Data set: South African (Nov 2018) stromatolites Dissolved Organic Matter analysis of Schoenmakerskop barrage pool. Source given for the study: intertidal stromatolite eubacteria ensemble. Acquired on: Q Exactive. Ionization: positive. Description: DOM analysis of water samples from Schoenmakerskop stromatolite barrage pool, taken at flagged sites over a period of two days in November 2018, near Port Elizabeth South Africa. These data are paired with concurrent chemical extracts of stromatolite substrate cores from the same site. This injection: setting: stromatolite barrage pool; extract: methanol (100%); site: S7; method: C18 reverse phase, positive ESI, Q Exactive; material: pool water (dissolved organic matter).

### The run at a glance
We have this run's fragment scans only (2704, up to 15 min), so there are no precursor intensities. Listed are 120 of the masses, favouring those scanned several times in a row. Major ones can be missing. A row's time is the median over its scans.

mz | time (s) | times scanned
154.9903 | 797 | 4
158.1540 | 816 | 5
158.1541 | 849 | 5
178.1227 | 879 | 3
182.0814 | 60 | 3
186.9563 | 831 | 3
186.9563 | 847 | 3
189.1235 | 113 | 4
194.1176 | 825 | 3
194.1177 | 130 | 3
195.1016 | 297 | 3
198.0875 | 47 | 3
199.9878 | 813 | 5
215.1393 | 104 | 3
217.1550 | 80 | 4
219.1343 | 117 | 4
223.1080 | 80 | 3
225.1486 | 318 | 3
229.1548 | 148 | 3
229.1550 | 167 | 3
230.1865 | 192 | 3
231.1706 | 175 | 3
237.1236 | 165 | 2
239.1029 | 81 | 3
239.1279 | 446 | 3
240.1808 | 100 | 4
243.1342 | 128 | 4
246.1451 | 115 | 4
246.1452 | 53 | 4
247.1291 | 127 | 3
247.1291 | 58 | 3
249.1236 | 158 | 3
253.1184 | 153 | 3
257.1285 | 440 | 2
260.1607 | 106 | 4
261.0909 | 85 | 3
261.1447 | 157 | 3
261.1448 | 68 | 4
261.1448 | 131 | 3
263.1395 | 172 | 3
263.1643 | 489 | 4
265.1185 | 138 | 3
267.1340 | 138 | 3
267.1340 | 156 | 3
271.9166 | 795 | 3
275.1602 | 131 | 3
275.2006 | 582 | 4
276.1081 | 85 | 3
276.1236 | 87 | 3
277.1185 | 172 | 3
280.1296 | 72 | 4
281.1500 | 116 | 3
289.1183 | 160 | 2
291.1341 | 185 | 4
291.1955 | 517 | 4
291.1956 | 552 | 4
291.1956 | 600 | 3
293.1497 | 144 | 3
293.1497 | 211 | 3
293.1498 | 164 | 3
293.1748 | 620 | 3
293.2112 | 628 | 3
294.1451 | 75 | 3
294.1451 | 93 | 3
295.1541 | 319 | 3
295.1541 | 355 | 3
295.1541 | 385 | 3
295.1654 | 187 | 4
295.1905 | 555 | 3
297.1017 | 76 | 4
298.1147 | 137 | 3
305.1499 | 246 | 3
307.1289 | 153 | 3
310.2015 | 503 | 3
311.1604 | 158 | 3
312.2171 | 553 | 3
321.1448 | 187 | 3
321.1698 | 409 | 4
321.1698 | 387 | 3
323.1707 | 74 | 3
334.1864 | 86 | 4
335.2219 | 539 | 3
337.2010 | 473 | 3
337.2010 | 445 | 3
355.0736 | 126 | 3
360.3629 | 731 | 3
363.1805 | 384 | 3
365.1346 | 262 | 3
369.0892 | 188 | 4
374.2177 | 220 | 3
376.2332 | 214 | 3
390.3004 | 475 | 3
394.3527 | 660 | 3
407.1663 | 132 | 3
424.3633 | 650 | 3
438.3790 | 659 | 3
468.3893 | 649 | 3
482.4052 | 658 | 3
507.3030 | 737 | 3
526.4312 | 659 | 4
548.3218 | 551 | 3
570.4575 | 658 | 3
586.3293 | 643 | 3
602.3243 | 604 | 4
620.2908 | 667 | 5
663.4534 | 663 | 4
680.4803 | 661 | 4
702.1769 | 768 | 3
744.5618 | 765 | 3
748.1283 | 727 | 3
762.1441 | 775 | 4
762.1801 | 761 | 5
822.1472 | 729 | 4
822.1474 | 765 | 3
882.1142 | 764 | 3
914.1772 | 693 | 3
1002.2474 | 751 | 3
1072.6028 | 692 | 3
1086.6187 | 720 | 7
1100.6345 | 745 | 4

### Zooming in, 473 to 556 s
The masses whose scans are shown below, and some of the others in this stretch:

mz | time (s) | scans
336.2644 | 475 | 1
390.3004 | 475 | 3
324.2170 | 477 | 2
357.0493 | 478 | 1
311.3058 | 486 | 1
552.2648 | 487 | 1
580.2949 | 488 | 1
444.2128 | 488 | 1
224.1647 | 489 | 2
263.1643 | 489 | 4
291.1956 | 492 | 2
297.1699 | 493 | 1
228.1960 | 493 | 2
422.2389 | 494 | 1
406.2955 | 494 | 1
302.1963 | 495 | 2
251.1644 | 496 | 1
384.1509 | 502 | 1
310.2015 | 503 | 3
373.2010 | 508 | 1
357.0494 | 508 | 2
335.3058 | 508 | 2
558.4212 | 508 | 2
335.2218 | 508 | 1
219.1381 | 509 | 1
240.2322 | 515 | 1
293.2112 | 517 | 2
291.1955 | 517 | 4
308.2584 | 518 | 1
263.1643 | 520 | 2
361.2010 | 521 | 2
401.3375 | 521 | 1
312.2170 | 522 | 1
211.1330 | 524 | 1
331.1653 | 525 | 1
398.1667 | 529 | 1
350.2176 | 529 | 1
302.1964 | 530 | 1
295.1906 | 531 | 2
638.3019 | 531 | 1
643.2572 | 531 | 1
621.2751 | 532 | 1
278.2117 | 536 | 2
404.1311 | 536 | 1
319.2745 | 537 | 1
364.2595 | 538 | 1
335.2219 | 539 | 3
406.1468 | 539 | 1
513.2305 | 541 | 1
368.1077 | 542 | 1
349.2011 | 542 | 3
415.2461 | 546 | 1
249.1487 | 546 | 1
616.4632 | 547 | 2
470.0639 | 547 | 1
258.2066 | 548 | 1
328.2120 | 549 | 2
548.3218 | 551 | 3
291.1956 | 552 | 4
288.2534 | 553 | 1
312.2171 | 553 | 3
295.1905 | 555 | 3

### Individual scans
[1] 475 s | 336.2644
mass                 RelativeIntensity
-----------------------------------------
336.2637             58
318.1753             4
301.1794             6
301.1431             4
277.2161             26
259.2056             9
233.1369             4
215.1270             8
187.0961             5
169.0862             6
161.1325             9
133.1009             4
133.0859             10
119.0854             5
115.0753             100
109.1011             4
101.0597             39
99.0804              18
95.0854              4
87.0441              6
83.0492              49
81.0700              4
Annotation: Small ions: 161.1325 C12H17+, 133.0859 C6H13O3+, 115.0753 C6H11O2+, 101.0597 C5H9O2+, 99.0804 C6H11O+, 87.0441 C4H7O2+, 83.0492 C5H7O+. Ranked ion formulas (unconfirmed): C19H34N3O2+ 0.43.

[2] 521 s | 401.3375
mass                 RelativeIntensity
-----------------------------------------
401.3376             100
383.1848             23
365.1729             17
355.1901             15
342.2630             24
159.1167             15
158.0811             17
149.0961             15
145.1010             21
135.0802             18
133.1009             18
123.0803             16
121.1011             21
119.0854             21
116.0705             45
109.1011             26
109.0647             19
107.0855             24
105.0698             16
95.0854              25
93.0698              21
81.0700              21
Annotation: Ion formula probably C22H45N2O4+. This spectrum alone may not be enough to confirm it.
Peak assignments: 401.3376: precursor | 342.2630: C19H36NO4+ loss of C3H9N | 159.1167: C12H15+ | 158.0811: C7H12NO3+ | 149.0961: C10H13O+ | 145.1010: C11H13+ | 135.0802: C9H11O+ | 133.1009: C10H13+ | 123.0803: C8H11O+ | 119.0854: C9H11+ | 116.0705: C5H10NO2+ | 109.1011: C8H13+ | 109.0647: C7H9O+ | 107.0855: C8H11+ | 105.0698: C8H9+ | 95.0854: C7H11+ | 93.0698: C7H9+ | 81.0700: C6H9+

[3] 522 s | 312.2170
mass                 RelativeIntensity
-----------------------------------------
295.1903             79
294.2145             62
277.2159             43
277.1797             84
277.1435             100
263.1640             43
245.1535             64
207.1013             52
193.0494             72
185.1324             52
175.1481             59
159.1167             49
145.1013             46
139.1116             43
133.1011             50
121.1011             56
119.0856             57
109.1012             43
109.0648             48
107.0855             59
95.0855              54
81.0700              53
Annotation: Ion formula probably C17H30NO4+.
Peak assignments: 295.1903: C17H27O4+ loss of NH3 | 277.1797: C17H25O3+ loss of H2O + NH3 | 263.1640: C16H23O3+ | 245.1535: C16H21O2+ | 185.1324: C14H17+ | 175.1481: C13H19+ | 159.1167: C12H15+ | 145.1013: C11H13+ | 139.1116: C9H15O+ | 133.1011: C10H13+ | 119.0856: C9H11+ | 109.1012: C8H13+ | 109.0648: C7H9O+ | 107.0855: C8H11+ | 95.0855: C7H11+ | 81.0700: C6H9+

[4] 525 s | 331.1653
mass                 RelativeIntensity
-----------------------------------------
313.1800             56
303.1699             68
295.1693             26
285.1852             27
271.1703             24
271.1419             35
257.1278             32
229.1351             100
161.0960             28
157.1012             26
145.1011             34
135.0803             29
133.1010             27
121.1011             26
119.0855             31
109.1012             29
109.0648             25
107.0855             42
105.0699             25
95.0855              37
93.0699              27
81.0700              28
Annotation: Likely formula C18H22N2O4 ([M+H]+, ion C18H23N2O4+).
Peak assignments: 303.1699: C17H23N2O3+ loss of CO | 257.1278: C15H17N2O2+ loss of C3H6O2 | 161.0960: C11H13O+ | 157.1012: C12H13+ | 145.1011: C11H13+ | 135.0803: C9H11O+ | 133.1010: C10H13+ | 119.0855: C9H11+ | 109.1012: C8H13+ | 109.0648: C7H9O+ | 107.0855: C8H11+ | 105.0699: C8H9+ | 95.0855: C7H11+ | 93.0699: C7H9+ | 81.0700: C6H9+
Possible structures for C18H22N2O4 [M+H]+ (probability): 0.22 CCC1=C(C)C(=O)NC1=Cc1[nH]c(C=O)c(CCC(=O)OC)c1C | 0.11 CCC1=C(C)C(=Cc2[nH]c(C=O)c(CCC(=O)OC)c2C)NC1=O | 0.67 none of these

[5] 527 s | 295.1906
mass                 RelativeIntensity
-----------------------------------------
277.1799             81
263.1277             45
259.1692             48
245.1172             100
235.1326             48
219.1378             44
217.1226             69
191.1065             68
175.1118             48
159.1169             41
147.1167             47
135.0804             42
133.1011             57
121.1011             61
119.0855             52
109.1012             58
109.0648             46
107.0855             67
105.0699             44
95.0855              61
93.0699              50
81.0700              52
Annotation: Likely formula C17H26O4 ([M+H]+, ion C17H27O4+).
Peak assignments: 277.1799: C17H25O3+ loss of H2O | 259.1692: C17H23O2+ loss of 2 H2O | 235.1326: C14H19O3+ loss of C3H8O | 219.1378: C14H19O2+ loss of C3H8O2 | 217.1226: C14H17O2+ | 191.1065: C12H15O2+ | 175.1118: C12H15O+ | 159.1169: C12H15+ | 147.1167: C11H15+ | 135.0804: C9H11O+ | 133.1011: C10H13+ | 119.0855: C9H11+ | 109.1012: C8H13+ | 109.0648: C7H9O+ | 107.0855: C8H11+ | 105.0699: C8H9+ | 95.0855: C7H11+ | 93.0699: C7H9+ | 81.0700: C6H9+

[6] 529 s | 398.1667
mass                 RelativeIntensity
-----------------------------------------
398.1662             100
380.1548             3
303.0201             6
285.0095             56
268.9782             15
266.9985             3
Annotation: Likely siloxane background ion.

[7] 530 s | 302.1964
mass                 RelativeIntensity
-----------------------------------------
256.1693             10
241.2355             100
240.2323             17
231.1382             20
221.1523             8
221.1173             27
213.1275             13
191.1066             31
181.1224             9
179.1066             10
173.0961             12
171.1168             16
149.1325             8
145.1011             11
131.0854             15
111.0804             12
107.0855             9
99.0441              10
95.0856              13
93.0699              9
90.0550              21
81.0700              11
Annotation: Likely formula C15H27NO5 ([M+H]+, ion C15H28NO5+). Likely class: Carboxylic acids and derivatives. A better scan would help confirm this.
Peak assignments: 231.1382: C15H19O2+ | 221.1173: C13H17O3+ | 213.1275: C15H17O+ | 191.1066: C12H15O2+ | 181.1224: C11H17O2+ | 173.0961: C12H13O+ | 171.1168: C13H15+ | 149.1325: C11H17+ | 145.1011: C11H13+ | 131.0854: C10H11+ | 111.0804: C7H11O+ | 107.0855: C8H11+ | 99.0441: C5H7O2+ | 95.0856: C7H11+ | 93.0699: C7H9+ | 90.0550: C3H8NO2+ | 81.0700: C6H9+

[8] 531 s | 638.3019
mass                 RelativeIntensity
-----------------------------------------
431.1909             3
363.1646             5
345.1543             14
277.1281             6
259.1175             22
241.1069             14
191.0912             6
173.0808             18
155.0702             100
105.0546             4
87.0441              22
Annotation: [M+NH4]+ of C28H44O15, probably CC(O)CC(=O)OC(C)CC(=O)OC(C)CC(=O)OC(C)CC(=O)OC(C)CC(=O)OC(C)CC(=O)OC(C)CC(=O)O.
Peak assignments: 363.1646: C16H27O9+ | 345.1543: C16H25O8+ | 277.1281: C12H21O7+ | 259.1175: C12H19O6+ | 241.1069: C12H17O5+ | 191.0912: C8H15O5+ | 173.0808: C8H13O4+ | 155.0702: C8H11O3+ | 87.0441: C4H7O2+
Possible structures for C28H44O15 [M+NH4]+ (probability): 0.75 CC(O)CC(=O)OC(C)CC(=O)OC(C)CC(=O)OC(C)CC(=O)OC(C)CC(=O)OC(C)CC(=O)OC(C)CC(=O)O | 0.25 none of these

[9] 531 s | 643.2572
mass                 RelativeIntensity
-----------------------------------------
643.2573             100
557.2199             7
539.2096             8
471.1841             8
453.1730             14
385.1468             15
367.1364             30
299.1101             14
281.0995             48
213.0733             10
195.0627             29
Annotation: Comes out with scan 8, and together they fit one molecule, C28H44O15, as [M+NH4]+ there and [M+Na]+ here. [M+Na]+ of C28H44O15, probably CC(O)CC(=O)OC(C)CC(=O)OC(C)CC(=O)OC(C)CC(=O)OC(C)CC(=O)OC(C)CC(=O)OC(C)CC(=O)O.
Peak assignments: 643.2573: precursor | 557.2199: C24H38NaO13+ loss of C4H6O2 | 539.2096: C24H36NaO12+ | 471.1841: C20H32NaO11+ | 453.1730: C20H30NaO10+ | 385.1468: C16H26NaO9+ | 367.1364: C16H24NaO8+ | 299.1101: C12H20NaO7+ | 281.0995: C12H18NaO6+ | 213.0733: C8H14NaO5+ | 195.0627: C8H12NaO4+
Possible structures for C28H44O15 [M+Na]+ (probability): 0.80 CC(O)CC(=O)OC(C)CC(=O)OC(C)CC(=O)OC(C)CC(=O)OC(C)CC(=O)OC(C)CC(=O)OC(C)CC(=O)O | 0.20 none of these

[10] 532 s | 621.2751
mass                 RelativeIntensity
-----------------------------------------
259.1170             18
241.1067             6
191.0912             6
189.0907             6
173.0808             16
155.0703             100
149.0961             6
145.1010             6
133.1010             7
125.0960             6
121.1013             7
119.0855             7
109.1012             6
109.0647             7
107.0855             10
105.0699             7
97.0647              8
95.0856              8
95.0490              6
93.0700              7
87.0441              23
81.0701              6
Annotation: Appears at about the same time as scan 8, and the two masses fit one molecule, C28H44O15, as [M+NH4]+ there and [M+H]+ here. So this ion is probably C28H45O15+.
Peak assignments: 259.1170: C12H19O6+ | 241.1067: C12H17O5+ | 191.0912: C8H15O5+ | 189.0907: C12H13O2+ | 173.0808: C8H13O4+ | 155.0703: C8H11O3+ | 149.0961: C10H13O+ | 145.1010: C11H13+ | 133.1010: C10H13+ | 125.0960: C8H13O+ | 119.0855: C9H11+ | 109.1012: C8H13+ | 109.0647: C7H9O+ | 107.0855: C8H11+ | 105.0699: C8H9+ | 97.0647: C6H9O+ | 95.0856: C7H11+ | 95.0490: C6H7O+ | 93.0700: C7H9+ | 87.0441: C4H7O2+ | 81.0701: C6H9+

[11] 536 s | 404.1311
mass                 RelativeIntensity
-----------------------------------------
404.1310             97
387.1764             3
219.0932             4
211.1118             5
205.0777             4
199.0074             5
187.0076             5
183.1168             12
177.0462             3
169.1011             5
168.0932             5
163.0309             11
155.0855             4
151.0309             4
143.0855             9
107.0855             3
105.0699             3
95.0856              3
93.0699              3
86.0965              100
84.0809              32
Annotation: Small ions: 169.1011 C13H13+, 143.0855 C11H11+, 86.0965 C5H12N+, 84.0809 C5H10N+.

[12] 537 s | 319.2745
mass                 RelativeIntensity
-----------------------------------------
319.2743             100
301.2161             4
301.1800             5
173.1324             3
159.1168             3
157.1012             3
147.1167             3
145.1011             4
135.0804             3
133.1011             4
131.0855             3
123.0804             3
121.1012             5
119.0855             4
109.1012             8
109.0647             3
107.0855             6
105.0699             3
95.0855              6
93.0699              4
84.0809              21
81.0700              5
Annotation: Ranked ion formulas (unconfirmed): C20H35N2O+ 0.52. Top candidate: [M+H]+ of C20H34N2O. Under C20H35N2O+: fragments: 173.1324 C13H17+, 159.1168 C12H15+, 157.1012 C12H13+, 147.1167 C11H15+, 145.1011 C11H13+, 135.0804 C9H11O+, 133.1011 C10H13+, 131.0855 C10H11+, 123.0804 C8H11O+, 119.0855 C9H11+, 109.1012 C8H13+, 109.0647 C7H9O+, 107.0855 C8H11+, 105.0699 C8H9+, 95.0855 C7H11+, 93.0699 C7H9+, 84.0809 C5H10N+, 81.0700 C6H9+.

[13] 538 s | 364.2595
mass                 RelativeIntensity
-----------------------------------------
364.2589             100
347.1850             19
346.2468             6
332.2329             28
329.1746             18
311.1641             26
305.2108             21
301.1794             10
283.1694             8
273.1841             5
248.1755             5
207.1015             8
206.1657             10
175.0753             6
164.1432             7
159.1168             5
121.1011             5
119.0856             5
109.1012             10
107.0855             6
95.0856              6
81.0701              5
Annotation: Likely formula C20H33N3O3 ([M+H]+, ion C20H34N3O3+).
Peak assignments: 364.2589: precursor | 332.2329: C19H30N3O2+ loss of CH4O | 305.2108: C19H29O3+ loss of CH5N3 | 273.1841: C18H25O2+ loss of C2H9N3O | 248.1755: C14H22N3O+ | 207.1015: C12H15O3+ | 206.1657: C12H20N3+ | 175.0753: C11H11O2+ | 164.1432: C11H18N+ | 159.1168: C12H15+ | 119.0856: C9H11+ | 109.1012: C8H13+ | 107.0855: C8H11+ | 95.0856: C7H11+ | 81.0701: C6H9+

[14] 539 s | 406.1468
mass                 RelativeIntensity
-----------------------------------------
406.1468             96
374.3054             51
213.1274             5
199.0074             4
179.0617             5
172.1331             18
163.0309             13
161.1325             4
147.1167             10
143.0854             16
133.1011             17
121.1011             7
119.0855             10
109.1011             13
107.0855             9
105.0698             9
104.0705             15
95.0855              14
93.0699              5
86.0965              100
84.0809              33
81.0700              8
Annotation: Small ions: 172.1331 C9H18NO2+, 147.1167 C11H15+, 143.0854 C11H11+, 133.1011 C10H13+, 119.0855 C9H11+, 109.1011 C8H13+, 107.0855 C8H11+, 105.0698 C8H9+, 104.0705 C4H10NO2+, 95.0855 C7H11+, 86.0965 C5H12N+, 84.0809 C5H10N+, 81.0700 C6H9+.

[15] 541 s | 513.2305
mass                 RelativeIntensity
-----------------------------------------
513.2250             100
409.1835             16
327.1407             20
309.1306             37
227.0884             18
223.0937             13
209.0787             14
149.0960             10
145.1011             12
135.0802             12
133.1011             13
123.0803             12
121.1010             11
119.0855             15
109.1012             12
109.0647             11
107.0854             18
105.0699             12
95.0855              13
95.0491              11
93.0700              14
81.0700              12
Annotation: Small ions: 149.0960 C10H13O+, 145.1011 C11H13+, 135.0802 C9H11O+, 133.1011 C10H13+, 123.0803 C8H11O+, 119.0855 C9H11+, 109.1012 C8H13+, 109.0647 C7H9O+, 107.0854 C8H11+, 105.0699 C8H9+, 95.0855 C7H11+, 95.0491 C6H7O+, 93.0700 C7H9+, 81.0700 C6H9+.

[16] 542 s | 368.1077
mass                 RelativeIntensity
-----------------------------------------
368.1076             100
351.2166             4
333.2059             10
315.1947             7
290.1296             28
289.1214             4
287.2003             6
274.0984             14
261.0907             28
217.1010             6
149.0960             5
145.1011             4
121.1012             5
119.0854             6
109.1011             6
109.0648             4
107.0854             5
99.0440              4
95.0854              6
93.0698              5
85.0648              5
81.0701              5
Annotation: [M+H]+ of C16H18FN3O4S; a weak lead is CC(C)c1nc(N(C)S(C)(=O)=O)nc(-c2ccc(F)cc2)c1C(=O)O or something close to it.
Peak assignments: 368.1076: precursor | 290.1296: C15H17FN3O2+ loss of CH2O2S | 289.1214: C15H16FN3O2+• | 274.0984: C14H13FN3O2+ loss of C2H6O2S | 261.0907: C10H17N2O4S+ | 149.0960: C10H13O+ | 145.1011: C11H13+ | 119.0854: C9H11+ | 109.1011: C8H13+ | 109.0648: C7H9O+ | 107.0854: C8H11+ | 99.0440: C5H7O2+ | 95.0854: C7H11+ | 93.0698: C7H9+ | 85.0648: C5H9O+ | 81.0701: C6H9+
Possible structures for C16H18FN3O4S [M+H]+ (probability): 0.28 CC(C)c1nc(N(C)S(C)(=O)=O)nc(-c2ccc(F)cc2)c1C(=O)O | 0.72 none of these

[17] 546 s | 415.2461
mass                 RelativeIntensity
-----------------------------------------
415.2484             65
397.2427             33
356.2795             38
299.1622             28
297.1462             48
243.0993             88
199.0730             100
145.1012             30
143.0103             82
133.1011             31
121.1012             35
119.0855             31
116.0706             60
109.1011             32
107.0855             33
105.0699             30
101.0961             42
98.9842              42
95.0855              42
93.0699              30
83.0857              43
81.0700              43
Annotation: Tentatively bis(2-butoxyethyl) 2-(3-hydroxybutoxy)ethyl phosphate, CCCCOCCOP(=O)(OCCOCCCC)OCCOCCC(C)O (C18H39O8P, [M+H]+).
Peak assignments: 415.2484: precursor | 299.1622: C12H28O6P+ | 297.1462: C12H26O6P+ | 243.0993: C8H20O6P+ | 199.0730: C6H16O5P+ | 145.1012: C11H13+ | 143.0103: C2H8O5P+ | 133.1011: C10H13+ | 119.0855: C9H11+ | 109.1011: C8H13+ | 107.0855: C8H11+ | 105.0699: C8H9+ | 101.0961: C6H13O+ | 98.9842: H4O4P+ | 95.0855: C7H11+ | 93.0699: C7H9+ | 83.0857: C6H11+ | 81.0700: C6H9+
Possible structures for C18H39O8P [M+H]+ (probability): 0.53 bis(2-butoxyethyl) 2-(3-hydroxybutoxy)ethyl phosphate, CCCCOCCOP(=O)(OCCOCCCC)OCCOCCC(C)O | 0.10 bis(2-butoxyethyl) 2-(4-hydroxybutoxy)ethyl phosphate, CCCCOCCOP(=O)(OCCOCCCC)OCCOCCCCO | 0.05 bis(2-butoxyethyl) 2-(1-hydroxybutoxy)ethyl phosphate, CCCCOCCOP(=O)(OCCOCCCC)OCCOC(O)CCC | 0.04 bis(2-butoxyethyl) 2-(2-hydroxybutoxy)ethyl phosphate, CCCCOCCOP(=O)(OCCOCCCC)OCCOCC(O)CC (in silico) | 0.28 none of these

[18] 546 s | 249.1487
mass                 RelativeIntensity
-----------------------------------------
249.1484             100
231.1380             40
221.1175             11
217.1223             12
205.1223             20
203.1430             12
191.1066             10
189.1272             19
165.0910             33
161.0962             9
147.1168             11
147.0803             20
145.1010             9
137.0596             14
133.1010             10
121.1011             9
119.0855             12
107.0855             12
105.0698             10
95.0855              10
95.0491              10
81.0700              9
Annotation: Ion formula C15H21O3+; adduct and structure open.
Peak assignments: 249.1484: precursor | 231.1380: C15H19O2+ loss of H2O | 221.1175: C13H17O3+ loss of C2H4 | 217.1223: C14H17O2+ loss of CH4O | 205.1223: C13H17O2+ loss of C2H4O | 203.1430: C14H19O+ loss of CH2O2 | 191.1066: C12H15O2+ loss of C3H6O | 189.1272: C13H17O+ loss of C2H4O2 | 165.0910: C10H13O2+ loss of C5H8O | 161.0962: C11H13O+ loss of C4H8O2 | 147.1168: C11H15+ | 147.0803: C10H11O+ | 145.1010: C11H13+ | 137.0596: C8H9O2+ | 133.1010: C10H13+ | 119.0855: C9H11+ | 107.0855: C8H11+ | 105.0698: C8H9+ | 95.0855: C7H11+ | 95.0491: C6H7O+ | 81.0700: C6H9+

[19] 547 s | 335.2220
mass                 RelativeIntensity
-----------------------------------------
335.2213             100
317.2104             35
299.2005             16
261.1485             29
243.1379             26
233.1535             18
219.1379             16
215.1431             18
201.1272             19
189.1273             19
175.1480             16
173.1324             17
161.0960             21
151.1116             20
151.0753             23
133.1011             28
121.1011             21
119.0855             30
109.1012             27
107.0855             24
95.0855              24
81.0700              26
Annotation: Ion formula C20H31O4+; adduct and structure open.
Peak assignments: 335.2213: precursor | 317.2104: C20H29O3+ loss of H2O | 299.2005: C20H27O2+ loss of 2 H2O | 261.1485: C16H21O3+ loss of C4H10O | 233.1535: C15H21O2+ | 219.1379: C14H19O2+ | 215.1431: C15H19O+ | 201.1272: C14H17O+ | 189.1273: C13H17O+ | 175.1480: C13H19+ | 173.1324: C13H17+ | 161.0960: C11H13O+ | 151.1116: C10H15O+ | 151.0753: C9H11O2+ | 133.1011: C10H13+ | 119.0855: C9H11+ | 109.1012: C8H13+ | 107.0855: C8H11+ | 95.0855: C7H11+ | 81.0700: C6H9+

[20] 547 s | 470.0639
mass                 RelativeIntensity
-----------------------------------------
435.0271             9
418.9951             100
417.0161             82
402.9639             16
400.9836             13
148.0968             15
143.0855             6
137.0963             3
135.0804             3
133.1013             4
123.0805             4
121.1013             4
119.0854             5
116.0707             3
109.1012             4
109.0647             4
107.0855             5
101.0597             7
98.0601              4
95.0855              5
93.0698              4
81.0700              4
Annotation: Small ions: 148.0968 C6H14NO3+, 143.0855 C11H11+, 119.0854 C9H11+, 107.0855 C8H11+, 101.0597 C5H9O2+.

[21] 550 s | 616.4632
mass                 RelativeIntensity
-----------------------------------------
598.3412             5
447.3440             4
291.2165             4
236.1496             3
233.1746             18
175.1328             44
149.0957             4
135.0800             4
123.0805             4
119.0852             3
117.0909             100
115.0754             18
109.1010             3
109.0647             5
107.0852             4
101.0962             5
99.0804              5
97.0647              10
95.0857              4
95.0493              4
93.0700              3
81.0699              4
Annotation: Tentatively PPG (10), CC(O)COC(C)COC(C)COC(C)COC(C)COC(C)COC(C)COC(C)COC(C)COC(C)CO (C30H62O11, [M+NH4]+).
Peak assignments: 291.2165: C15H31O5+ | 233.1746: C12H25O4+ | 175.1328: C9H19O3+ | 117.0909: C6H13O2+ | 115.0754: C6H11O2+ | 109.0647: C7H9O+ | 101.0962: C6H13O+ | 99.0804: C6H11O+ | 97.0647: C6H9O+ | 95.0857: C7H11+ | 81.0699: C6H9+
Possible structures for C30H62O11 [M+NH4]+ (probability): 0.67 PPG (10), CC(O)COC(C)COC(C)COC(C)COC(C)COC(C)COC(C)COC(C)COC(C)COC(C)CO | 0.07 CC(O)COC(C)COC(C)COC(C)COC(C)COCC(C)OCC(C)OCC(C)OCC(C)OCC(C)O | 0.26 none of these

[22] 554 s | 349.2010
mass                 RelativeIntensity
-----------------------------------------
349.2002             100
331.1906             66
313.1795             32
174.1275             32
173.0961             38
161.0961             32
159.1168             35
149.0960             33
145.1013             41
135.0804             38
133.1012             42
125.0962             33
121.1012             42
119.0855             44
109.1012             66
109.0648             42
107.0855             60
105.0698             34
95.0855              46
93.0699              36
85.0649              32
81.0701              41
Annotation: Ion formula probably C20H29O5+.
Peak assignments: 349.2002: precursor | 331.1906: C20H27O4+ loss of H2O | 313.1795: C20H25O3+ loss of 2 H2O | 173.0961: C12H13O+ | 161.0961: C11H13O+ | 159.1168: C12H15+ | 149.0960: C10H13O+ | 145.1013: C11H13+ | 135.0804: C9H11O+ | 133.1012: C10H13+ | 125.0962: C8H13O+ | 119.0855: C9H11+ | 109.1012: C8H13+ | 109.0648: C7H9O+ | 107.0855: C8H11+ | 105.0698: C8H9+ | 95.0855: C7H11+ | 93.0699: C7H9+ | 85.0649: C5H9O+ | 81.0701: C6H9+

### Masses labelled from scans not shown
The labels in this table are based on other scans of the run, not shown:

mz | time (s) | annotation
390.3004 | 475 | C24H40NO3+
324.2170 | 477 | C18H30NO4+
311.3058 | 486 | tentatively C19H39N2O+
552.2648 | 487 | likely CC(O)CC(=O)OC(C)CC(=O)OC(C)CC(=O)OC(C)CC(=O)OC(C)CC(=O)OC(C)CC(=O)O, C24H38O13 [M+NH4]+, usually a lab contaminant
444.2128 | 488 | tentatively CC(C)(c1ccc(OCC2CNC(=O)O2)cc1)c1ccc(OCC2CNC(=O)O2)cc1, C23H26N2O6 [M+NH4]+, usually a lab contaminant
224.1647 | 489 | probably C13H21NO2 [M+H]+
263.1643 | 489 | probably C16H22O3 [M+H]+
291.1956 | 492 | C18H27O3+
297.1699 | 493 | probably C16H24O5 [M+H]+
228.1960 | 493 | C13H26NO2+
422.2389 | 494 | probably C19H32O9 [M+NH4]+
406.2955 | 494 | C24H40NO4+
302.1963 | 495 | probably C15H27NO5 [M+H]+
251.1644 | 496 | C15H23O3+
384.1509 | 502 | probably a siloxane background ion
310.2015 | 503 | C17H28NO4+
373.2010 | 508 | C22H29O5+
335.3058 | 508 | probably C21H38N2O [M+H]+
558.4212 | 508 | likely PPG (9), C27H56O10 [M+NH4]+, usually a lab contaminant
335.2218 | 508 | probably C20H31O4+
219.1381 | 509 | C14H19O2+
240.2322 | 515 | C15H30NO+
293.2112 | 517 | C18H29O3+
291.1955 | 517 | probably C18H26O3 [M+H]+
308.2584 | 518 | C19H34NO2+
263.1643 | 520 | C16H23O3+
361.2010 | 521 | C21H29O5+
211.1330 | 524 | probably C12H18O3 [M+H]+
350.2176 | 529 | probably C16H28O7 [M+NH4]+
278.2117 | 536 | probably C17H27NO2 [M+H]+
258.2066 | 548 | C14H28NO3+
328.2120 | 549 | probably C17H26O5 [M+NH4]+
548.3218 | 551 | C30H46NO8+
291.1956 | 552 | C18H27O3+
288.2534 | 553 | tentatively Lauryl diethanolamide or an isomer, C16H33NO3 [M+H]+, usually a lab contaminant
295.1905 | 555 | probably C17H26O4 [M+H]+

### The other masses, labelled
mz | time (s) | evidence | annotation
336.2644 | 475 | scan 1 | unknown
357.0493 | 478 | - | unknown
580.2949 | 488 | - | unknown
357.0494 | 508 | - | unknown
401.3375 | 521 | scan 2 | tentatively C22H45N2O4+
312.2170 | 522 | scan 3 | tentatively C17H30NO4+
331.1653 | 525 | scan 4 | probably C18H22N2O4 [M+H]+
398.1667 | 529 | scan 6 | probably a siloxane background ion
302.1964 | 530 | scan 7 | probably C15H27NO5 [M+H]+
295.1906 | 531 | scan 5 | probably C17H26O4 [M+H]+
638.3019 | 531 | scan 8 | likely CC(O)CC(=O)OC(C)CC(=O)OC(C)CC(=O)OC(C)CC(=O)OC(C)CC(=O)OC(C)CC(=O)OC(C)CC(=O)O, C28H44O15 [M+NH4]+, usually a lab contaminant
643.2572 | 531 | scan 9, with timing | probably [M+Na]+ of the molecule that gives 638.3019 (C28H44O15), usually a lab contaminant
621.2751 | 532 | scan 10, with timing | probably [M+H]+ of the molecule that gives 638.3019 (C28H44O15), usually a lab contaminant
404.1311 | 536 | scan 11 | unknown
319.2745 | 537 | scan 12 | unknown
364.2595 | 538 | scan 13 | probably C20H33N3O3 [M+H]+
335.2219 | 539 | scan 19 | C20H31O4+
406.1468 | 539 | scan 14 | unknown
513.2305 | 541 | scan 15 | unknown
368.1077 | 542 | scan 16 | tentatively CC(C)c1nc(N(C)S(C)(=O)=O)nc(-c2ccc(F)cc2)c1C(=O)O or an isomer, C16H18FN3O4S [M+H]+
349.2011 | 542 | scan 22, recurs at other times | tentatively C20H29O5+ (perhaps background, or a peak's tail)
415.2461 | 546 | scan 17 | tentatively bis(2-butoxyethyl) 2-(3-hydroxybutoxy)ethyl phosphate, C18H39O8P [M+H]+, usually a lab contaminant
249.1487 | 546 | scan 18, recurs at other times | C15H21O3+ (perhaps background, or a peak's tail)
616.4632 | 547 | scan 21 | tentatively PPG (10), C30H62O11 [M+NH4]+, usually a lab contaminant
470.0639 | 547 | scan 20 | unknown
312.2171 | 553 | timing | probably [M+NH4]+ of the molecule that gives 295.1905 (C17H26O4)

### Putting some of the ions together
- At 531 s, 3 masses probably come from one molecule, likely CC(O)CC(=O)OC(C)CC(=O)OC(C)CC(=O)OC(C)CC(=O)OC(C)CC(=O)OC(C)CC(=O)OC(C)CC(=O)O (C28H44O15), usually a lab contaminant: 638.3019 [M+NH4]+, 621.2751 [M+H]+ and 643.2572 [M+Na]+.
- At 555 s, 2 masses probably come from one molecule, C17H26O4: 295.1905 [M+H]+ and 312.2171 [M+NH4]+.